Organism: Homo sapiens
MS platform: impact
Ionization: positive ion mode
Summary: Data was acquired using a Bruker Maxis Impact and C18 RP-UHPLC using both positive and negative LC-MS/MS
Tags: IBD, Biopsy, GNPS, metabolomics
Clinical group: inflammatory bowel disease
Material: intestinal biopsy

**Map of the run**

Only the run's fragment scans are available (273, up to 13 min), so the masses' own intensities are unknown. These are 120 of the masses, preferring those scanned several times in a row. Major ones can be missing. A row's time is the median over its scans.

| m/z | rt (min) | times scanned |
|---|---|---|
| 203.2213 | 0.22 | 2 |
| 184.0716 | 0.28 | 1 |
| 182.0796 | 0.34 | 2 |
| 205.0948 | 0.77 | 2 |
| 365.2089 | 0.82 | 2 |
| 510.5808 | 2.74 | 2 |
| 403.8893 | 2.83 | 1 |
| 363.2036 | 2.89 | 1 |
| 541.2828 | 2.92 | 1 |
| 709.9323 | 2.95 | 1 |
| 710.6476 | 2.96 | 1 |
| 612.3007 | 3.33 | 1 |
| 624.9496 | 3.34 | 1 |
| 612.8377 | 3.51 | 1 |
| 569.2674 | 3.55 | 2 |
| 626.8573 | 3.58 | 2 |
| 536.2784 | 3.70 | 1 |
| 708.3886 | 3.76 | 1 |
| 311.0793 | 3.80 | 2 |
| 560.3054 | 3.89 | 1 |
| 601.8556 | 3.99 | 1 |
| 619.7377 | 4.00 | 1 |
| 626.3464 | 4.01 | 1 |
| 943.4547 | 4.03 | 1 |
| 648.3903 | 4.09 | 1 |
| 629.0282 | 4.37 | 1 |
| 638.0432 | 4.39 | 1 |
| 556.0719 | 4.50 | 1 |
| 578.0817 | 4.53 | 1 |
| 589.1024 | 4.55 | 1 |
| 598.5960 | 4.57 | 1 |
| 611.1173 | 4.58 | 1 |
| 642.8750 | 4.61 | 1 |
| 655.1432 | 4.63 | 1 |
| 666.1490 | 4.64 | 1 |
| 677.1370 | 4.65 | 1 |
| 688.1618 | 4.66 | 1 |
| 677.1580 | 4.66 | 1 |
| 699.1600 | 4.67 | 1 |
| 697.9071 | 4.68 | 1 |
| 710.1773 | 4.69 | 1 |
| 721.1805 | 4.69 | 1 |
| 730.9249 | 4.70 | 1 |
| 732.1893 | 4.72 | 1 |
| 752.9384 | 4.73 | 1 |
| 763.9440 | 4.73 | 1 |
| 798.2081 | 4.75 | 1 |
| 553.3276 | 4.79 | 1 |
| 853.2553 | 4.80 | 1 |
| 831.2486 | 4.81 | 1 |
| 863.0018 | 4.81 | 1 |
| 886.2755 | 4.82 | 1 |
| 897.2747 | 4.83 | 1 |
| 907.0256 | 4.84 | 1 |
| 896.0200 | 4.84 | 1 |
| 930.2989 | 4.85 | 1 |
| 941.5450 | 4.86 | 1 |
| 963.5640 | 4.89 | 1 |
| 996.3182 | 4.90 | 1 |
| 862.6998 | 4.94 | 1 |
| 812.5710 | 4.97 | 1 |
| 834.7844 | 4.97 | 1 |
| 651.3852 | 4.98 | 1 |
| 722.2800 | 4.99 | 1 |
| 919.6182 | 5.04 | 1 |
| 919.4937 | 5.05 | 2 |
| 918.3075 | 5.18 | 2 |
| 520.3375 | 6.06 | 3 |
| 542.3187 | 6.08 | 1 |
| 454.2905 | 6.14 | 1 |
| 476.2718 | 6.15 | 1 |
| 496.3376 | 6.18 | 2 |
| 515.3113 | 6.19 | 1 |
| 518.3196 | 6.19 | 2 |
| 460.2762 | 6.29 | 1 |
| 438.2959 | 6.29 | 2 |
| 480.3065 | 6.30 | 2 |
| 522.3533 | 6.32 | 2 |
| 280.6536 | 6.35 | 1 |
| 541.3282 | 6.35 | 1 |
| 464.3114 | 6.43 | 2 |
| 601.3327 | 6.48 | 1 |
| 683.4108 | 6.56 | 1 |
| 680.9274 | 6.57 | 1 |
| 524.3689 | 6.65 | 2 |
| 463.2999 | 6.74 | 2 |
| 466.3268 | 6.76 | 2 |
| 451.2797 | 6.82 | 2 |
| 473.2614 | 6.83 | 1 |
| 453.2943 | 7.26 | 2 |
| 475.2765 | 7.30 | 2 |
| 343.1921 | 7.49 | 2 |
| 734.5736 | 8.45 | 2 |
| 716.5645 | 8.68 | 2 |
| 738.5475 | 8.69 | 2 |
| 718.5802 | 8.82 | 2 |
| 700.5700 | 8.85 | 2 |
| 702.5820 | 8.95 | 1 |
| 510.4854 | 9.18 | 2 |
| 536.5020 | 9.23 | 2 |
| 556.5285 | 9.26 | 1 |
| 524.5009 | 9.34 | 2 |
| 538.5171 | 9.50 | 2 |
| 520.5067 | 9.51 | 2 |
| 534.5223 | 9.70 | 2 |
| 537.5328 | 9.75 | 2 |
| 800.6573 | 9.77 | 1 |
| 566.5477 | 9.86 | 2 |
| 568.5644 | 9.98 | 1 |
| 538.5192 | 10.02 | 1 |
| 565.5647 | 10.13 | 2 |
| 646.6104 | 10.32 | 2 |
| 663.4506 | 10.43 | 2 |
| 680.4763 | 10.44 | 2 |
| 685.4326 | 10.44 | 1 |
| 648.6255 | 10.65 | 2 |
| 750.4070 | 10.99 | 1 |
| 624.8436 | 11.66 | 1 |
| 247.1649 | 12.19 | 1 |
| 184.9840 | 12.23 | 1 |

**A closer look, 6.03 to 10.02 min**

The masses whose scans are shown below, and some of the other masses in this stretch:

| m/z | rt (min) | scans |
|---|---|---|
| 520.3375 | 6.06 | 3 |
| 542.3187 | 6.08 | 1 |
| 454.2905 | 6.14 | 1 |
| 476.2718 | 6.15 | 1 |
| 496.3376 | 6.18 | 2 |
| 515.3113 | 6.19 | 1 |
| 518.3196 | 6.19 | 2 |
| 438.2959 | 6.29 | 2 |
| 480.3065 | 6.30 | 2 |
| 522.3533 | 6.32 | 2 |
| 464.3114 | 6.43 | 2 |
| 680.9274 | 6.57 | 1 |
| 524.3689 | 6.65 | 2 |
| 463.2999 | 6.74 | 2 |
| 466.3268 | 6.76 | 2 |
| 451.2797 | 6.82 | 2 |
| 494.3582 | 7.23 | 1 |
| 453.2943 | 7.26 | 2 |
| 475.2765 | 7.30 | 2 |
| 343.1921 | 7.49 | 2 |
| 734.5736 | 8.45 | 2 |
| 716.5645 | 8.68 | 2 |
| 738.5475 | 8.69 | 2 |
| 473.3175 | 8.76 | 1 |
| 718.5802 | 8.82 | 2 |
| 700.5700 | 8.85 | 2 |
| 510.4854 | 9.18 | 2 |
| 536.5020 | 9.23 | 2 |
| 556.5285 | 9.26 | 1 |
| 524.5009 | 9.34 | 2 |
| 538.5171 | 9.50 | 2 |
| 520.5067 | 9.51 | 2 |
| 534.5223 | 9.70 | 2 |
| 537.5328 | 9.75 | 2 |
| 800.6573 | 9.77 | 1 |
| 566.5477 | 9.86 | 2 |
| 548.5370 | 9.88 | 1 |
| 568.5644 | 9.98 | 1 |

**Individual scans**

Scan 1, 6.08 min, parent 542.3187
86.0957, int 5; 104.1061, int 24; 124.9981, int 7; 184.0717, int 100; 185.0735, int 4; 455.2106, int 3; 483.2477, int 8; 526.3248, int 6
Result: Probably LPC 20:5, C28H48NO7P, as [M+H]+. Estimated probability 0.82.
Peak assignments:
86.0957: C5H12N+
104.1061: C5H14NO+
124.9981: C2H6O4P+
184.0717: C5H15NO4P+
483.2477: C25H40O7P+ (loss of C3H9N)

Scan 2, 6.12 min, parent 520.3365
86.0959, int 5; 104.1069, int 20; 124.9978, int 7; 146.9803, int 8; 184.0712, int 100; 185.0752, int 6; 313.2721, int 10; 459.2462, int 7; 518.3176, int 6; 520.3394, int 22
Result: Tentatively the lipid LPC 18:2 (C26H50NO7P, [M+H]+). Estimated probability 0.54.
Peak assignments:
86.0959: C5H12N+
104.1069: C5H14NO+
124.9978: C2H6O4P+
184.0712: C5H15NO4P+
313.2721: C19H37O3+
520.3394: C26H51NO7P+ (precursor)

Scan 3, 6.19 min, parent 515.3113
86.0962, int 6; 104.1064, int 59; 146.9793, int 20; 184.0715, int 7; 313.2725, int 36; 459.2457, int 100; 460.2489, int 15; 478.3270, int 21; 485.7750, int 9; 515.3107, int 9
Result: Precursor loses C4H8 to 459.2457. Small ions: 104.1064 C5H14NO+, 86.0962 C5H12N+. Often a marker: 104.1064 (choline); isomers are possible.

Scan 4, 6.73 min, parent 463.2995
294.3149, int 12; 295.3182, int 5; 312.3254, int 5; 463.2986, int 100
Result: Tentative composition C25H44NaO6+. A better scan would help confirm this.

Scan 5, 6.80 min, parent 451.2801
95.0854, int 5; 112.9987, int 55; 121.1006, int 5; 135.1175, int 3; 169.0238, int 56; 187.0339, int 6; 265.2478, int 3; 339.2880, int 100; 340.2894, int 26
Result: [M+H]+ of C22H43O7P; a weak lead is CCCCCCCCC=CCCCCCCCC(=O)OCC(O)COP(=O)(O)OC or something close to it. Estimated probability 0.61. Class: Glycerophospholipids.
Peak assignments:
95.0854: C7H11+
112.9987: CH6O4P+
121.1006: C9H13+
169.0238: C4H10O5P+
339.2880: C21H39O3+

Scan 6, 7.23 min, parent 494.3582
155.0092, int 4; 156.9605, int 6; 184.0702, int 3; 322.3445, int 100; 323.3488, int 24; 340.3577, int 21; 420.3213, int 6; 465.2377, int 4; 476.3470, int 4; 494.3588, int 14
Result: C25H53NO6P+; most likely C25H52NO6P as [M+H]+. No structure assigned. Estimated probability 0.91. Class: Glycerophospholipids. A better scan would help confirm this.
Peak assignments:
322.3445: C22H44N+
420.3213: C22H47NO4P+ (loss of C3H6O2)
476.3470: C25H51NO5P+ (loss of H2O)
494.3588: C25H53NO6P+ (precursor)

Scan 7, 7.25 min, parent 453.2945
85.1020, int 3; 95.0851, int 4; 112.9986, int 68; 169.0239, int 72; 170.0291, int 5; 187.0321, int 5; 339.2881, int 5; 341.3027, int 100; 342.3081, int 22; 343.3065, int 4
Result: [M+H]+ of C22H45O7P; a weak lead is CCCCCCCCCCCCCCCCCC(=O)OCC(O)COP(=O)(O)OC or something close to it. Estimated probability 0.67. Class: Glycerophospholipids.
Peak assignments:
95.0851: C7H11+
112.9986: CH6O4P+
169.0239: C4H10O5P+
339.2881: C21H39O3+
341.3027: C21H41O3+

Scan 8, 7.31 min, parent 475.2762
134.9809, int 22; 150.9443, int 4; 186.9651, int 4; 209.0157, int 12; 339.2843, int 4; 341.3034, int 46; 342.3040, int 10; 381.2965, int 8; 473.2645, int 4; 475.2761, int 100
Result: Comes out with scan 7, and together they fit one molecule, C22H45O7P, as [M+H]+ there and [M+Na]+ here. The ion is then C22H45NaO7P+.
Candidates for C22H45O7P [M+Na]+, with the chance of each:
CCCCCCCCCCCCCCCCCC(=O)OCC(O)COP(=O)(O)OC: 0.26
other: 0.74
Peak assignments:
134.9809: CH5NaO4P+
339.2843: C19H40NaO3+
341.3034: C21H41O3+
475.2761: C22H45NaO7P+ (precursor)

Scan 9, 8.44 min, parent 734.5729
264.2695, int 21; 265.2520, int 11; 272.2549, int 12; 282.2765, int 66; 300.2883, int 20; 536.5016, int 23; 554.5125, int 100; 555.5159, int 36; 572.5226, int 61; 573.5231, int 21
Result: The ion is C40H80NO10+. Estimated probability 1.00. Class: Sphingolipids.
Peak assignments:
282.2765: C18H36NO+
300.2883: C18H38NO2+
536.5016: C34H66NO3+
572.5226: C34H70NO5+

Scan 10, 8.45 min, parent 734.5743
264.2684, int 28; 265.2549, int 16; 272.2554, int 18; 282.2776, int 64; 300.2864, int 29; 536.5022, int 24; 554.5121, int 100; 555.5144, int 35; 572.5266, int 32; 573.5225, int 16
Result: C40H80NO10+; most likely C40H79NO10 as [M+H]+. No structure assigned. Estimated probability 0.93. Class: Sphingolipids. A better scan would help confirm this.
Peak assignments:
272.2554: C16H34NO2+
282.2776: C18H36NO+
300.2864: C18H38NO2+
554.5121: C34H68NO4+

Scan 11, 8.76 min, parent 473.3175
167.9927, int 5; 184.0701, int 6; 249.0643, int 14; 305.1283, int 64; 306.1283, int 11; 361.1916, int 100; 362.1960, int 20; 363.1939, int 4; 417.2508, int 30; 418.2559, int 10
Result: C29H46O3P+; most likely C29H45O3P as [M+H]+. No structure assigned.

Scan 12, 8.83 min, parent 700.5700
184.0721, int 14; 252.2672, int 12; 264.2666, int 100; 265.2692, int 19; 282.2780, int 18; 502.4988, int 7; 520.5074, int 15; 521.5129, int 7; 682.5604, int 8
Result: Level 3: HexCer 18:1;O2/16:0 | C40H77NO8 | [M+H]+.
Peak assignments:
252.2672: C17H34N+
264.2666: C18H34N+
282.2780: C18H36NO+

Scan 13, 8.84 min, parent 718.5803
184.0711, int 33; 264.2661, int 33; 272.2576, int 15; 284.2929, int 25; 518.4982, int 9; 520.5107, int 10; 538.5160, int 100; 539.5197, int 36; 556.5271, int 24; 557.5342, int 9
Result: Precursor loses C6H10O5 to 556.5271, C6H12O6 to 538.5160.

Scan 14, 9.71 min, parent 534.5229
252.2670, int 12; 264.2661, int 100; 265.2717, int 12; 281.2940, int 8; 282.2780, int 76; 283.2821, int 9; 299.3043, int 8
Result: The fragments point to ceramide: Cer 18:1;O2/17:0, C35H69NO3, [M+H-H2O]+.
Peak assignments:
252.2670: C17H34N+
264.2661: C18H34N+
282.2780: C18H36NO+

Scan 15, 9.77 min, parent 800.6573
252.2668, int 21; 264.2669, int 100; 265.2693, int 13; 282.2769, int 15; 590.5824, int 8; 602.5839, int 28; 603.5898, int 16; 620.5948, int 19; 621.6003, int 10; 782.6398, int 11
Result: C46H90NO9+; most likely C46H89NO9 as [M+H]+. No structure assigned. Estimated probability 0.99. Class: Fatty Acyls.
Peak assignments:
252.2668: C17H34N+
264.2669: C18H34N+
282.2769: C18H36NO+
590.5824: C39H76NO2+
602.5839: C40H76NO2+
620.5948: C40H78NO3+

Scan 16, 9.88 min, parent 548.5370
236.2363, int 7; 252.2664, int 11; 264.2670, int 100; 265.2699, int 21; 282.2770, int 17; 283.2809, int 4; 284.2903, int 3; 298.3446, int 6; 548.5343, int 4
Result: [M+H-H2O]+ of Cer 18:1;O2/18:0, C36H71NO3 (rule-based lipid annotation).
Peak assignments:
236.2363: C16H30N+
252.2664: C17H34N+
264.2670: C18H34N+
282.2770: C18H36NO+
298.3446: C20H44N+
548.5343: C36H70NO2+ (precursor)

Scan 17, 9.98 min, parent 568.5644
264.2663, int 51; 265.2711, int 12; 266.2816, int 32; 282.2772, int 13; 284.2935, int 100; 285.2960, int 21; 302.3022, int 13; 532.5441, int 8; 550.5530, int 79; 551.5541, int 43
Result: Tentative: Cer 36:0;O2 (C36H73NO3, [M+H]+). (ceramide).
Peak assignments:
266.2816: C18H36N+
284.2935: C18H38NO+
302.3022: C18H40NO2+
550.5530: C36H72NO2+ (loss of H2O)

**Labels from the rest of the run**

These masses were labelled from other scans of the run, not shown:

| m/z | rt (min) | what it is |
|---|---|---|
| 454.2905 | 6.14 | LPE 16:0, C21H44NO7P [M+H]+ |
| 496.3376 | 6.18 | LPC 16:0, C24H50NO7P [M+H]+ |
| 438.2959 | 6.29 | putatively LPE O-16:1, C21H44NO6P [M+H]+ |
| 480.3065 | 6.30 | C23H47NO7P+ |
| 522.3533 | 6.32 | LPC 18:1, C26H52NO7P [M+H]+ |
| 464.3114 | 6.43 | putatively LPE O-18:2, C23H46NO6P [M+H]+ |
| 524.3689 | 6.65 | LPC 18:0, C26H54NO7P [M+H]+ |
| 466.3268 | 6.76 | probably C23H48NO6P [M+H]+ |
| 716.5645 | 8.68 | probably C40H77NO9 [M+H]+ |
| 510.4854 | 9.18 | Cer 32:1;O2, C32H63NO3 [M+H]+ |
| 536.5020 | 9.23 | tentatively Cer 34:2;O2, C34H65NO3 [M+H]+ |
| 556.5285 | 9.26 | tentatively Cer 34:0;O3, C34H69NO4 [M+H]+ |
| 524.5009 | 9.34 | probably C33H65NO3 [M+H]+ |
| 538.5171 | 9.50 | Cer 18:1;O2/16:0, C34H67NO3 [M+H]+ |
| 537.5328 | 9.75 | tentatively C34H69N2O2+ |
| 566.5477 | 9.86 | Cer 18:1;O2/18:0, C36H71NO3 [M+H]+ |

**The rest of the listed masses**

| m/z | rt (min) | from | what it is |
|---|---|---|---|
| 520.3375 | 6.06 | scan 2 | tentatively LPC 18:2, C26H50NO7P [M+H]+ |
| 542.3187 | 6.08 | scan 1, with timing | likely LPC 20:5, C28H48NO7P [M+H]+, though it may just be [M+Na]+ of the molecule that gives 520.3375 (tentatively LPC 18:2) |
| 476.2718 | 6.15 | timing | probably [M+Na]+ of the molecule that gives 454.2905 (LPE 16:0) |
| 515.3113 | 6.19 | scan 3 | unlabelled |
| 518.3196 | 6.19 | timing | probably [M+Na]+ of the molecule that gives 496.3376 (LPC 16:0) |
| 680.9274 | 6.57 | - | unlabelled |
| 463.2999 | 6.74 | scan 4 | tentatively C25H44NaO6+ |
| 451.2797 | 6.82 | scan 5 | tentatively CCCCCCCCC=CCCCCCCCC(=O)OCC(O)COP(=O)(O)OC or an isomer, C22H43O7P [M+H]+ |
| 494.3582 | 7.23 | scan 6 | probably C25H52NO6P [M+H]+ |
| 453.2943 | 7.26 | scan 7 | tentatively CCCCCCCCCCCCCCCCCC(=O)OCC(O)COP(=O)(O)OC or an isomer, C22H45O7P [M+H]+ |
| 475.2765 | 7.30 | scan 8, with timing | probably [M+Na]+ of the molecule that gives 453.2943 (tentatively CCCCCCCCCCCCCCCCCC(=O)OCC(O)COP(=O)(O)OC or an isomer) |
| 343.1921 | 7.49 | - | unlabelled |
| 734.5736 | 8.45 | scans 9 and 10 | probably C40H79NO10 [M+H]+ |
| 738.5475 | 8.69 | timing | probably [M+Na]+ of the molecule that gives 716.5645 (C40H77NO9) |
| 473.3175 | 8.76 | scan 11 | probably C29H45O3P [M+H]+ |
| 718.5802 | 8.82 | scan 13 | unlabelled |
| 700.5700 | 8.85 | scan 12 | HexCer 18:1;O2/16:0, C40H77NO8 [M+H]+ |
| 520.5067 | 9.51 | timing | probably [M+H-H2O]+ of the molecule that gives 538.5171 (Cer 18:1;O2/16:0) |
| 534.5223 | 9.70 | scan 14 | Cer 18:1;O2/17:0, C35H69NO3 [M+H-H2O]+ |
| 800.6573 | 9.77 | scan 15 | probably C46H89NO9 [M+H]+ |
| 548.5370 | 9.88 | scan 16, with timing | probably [M+H-H2O]+ of the molecule that gives 566.5477 (Cer 18:1;O2/18:0) |
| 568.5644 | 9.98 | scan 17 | tentatively Cer 36:0;O2 or an isomer, C36H73NO3 [M+H]+ |

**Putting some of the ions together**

- At 6.14 min, 2 masses probably come from one molecule, LPE 16:0 (C21H44NO7P): 454.2905 [M+H]+ and 476.2718 [M+Na]+.
- At 6.18 min, 2 masses probably come from one molecule, LPC 16:0 (C24H50NO7P): 496.3376 [M+H]+ and 518.3196 [M+Na]+.
- At 7.26 min, 2 masses probably come from one molecule, tentatively CCCCCCCCCCCCCCCCCC(=O)OCC(O)COP(=O)(O)OC or an isomer (C22H45O7P): 453.2943 [M+H]+ and 475.2765 [M+Na]+.
- At 8.68 min, 2 masses probably come from one molecule, C40H77NO9: 716.5645 [M+H]+ and 738.5475 [M+Na]+.
- At 9.50 min, 2 masses probably come from one molecule, Cer 18:1;O2/16:0 (C34H67NO3): 538.5171 [M+H]+ and 520.5067 [M+H-H2O]+.
- At 9.86 min, 2 masses probably come from one molecule, Cer 18:1;O2/18:0 (C36H71NO3): 566.5477 [M+H]+ and 548.5370 [M+H-H2O]+.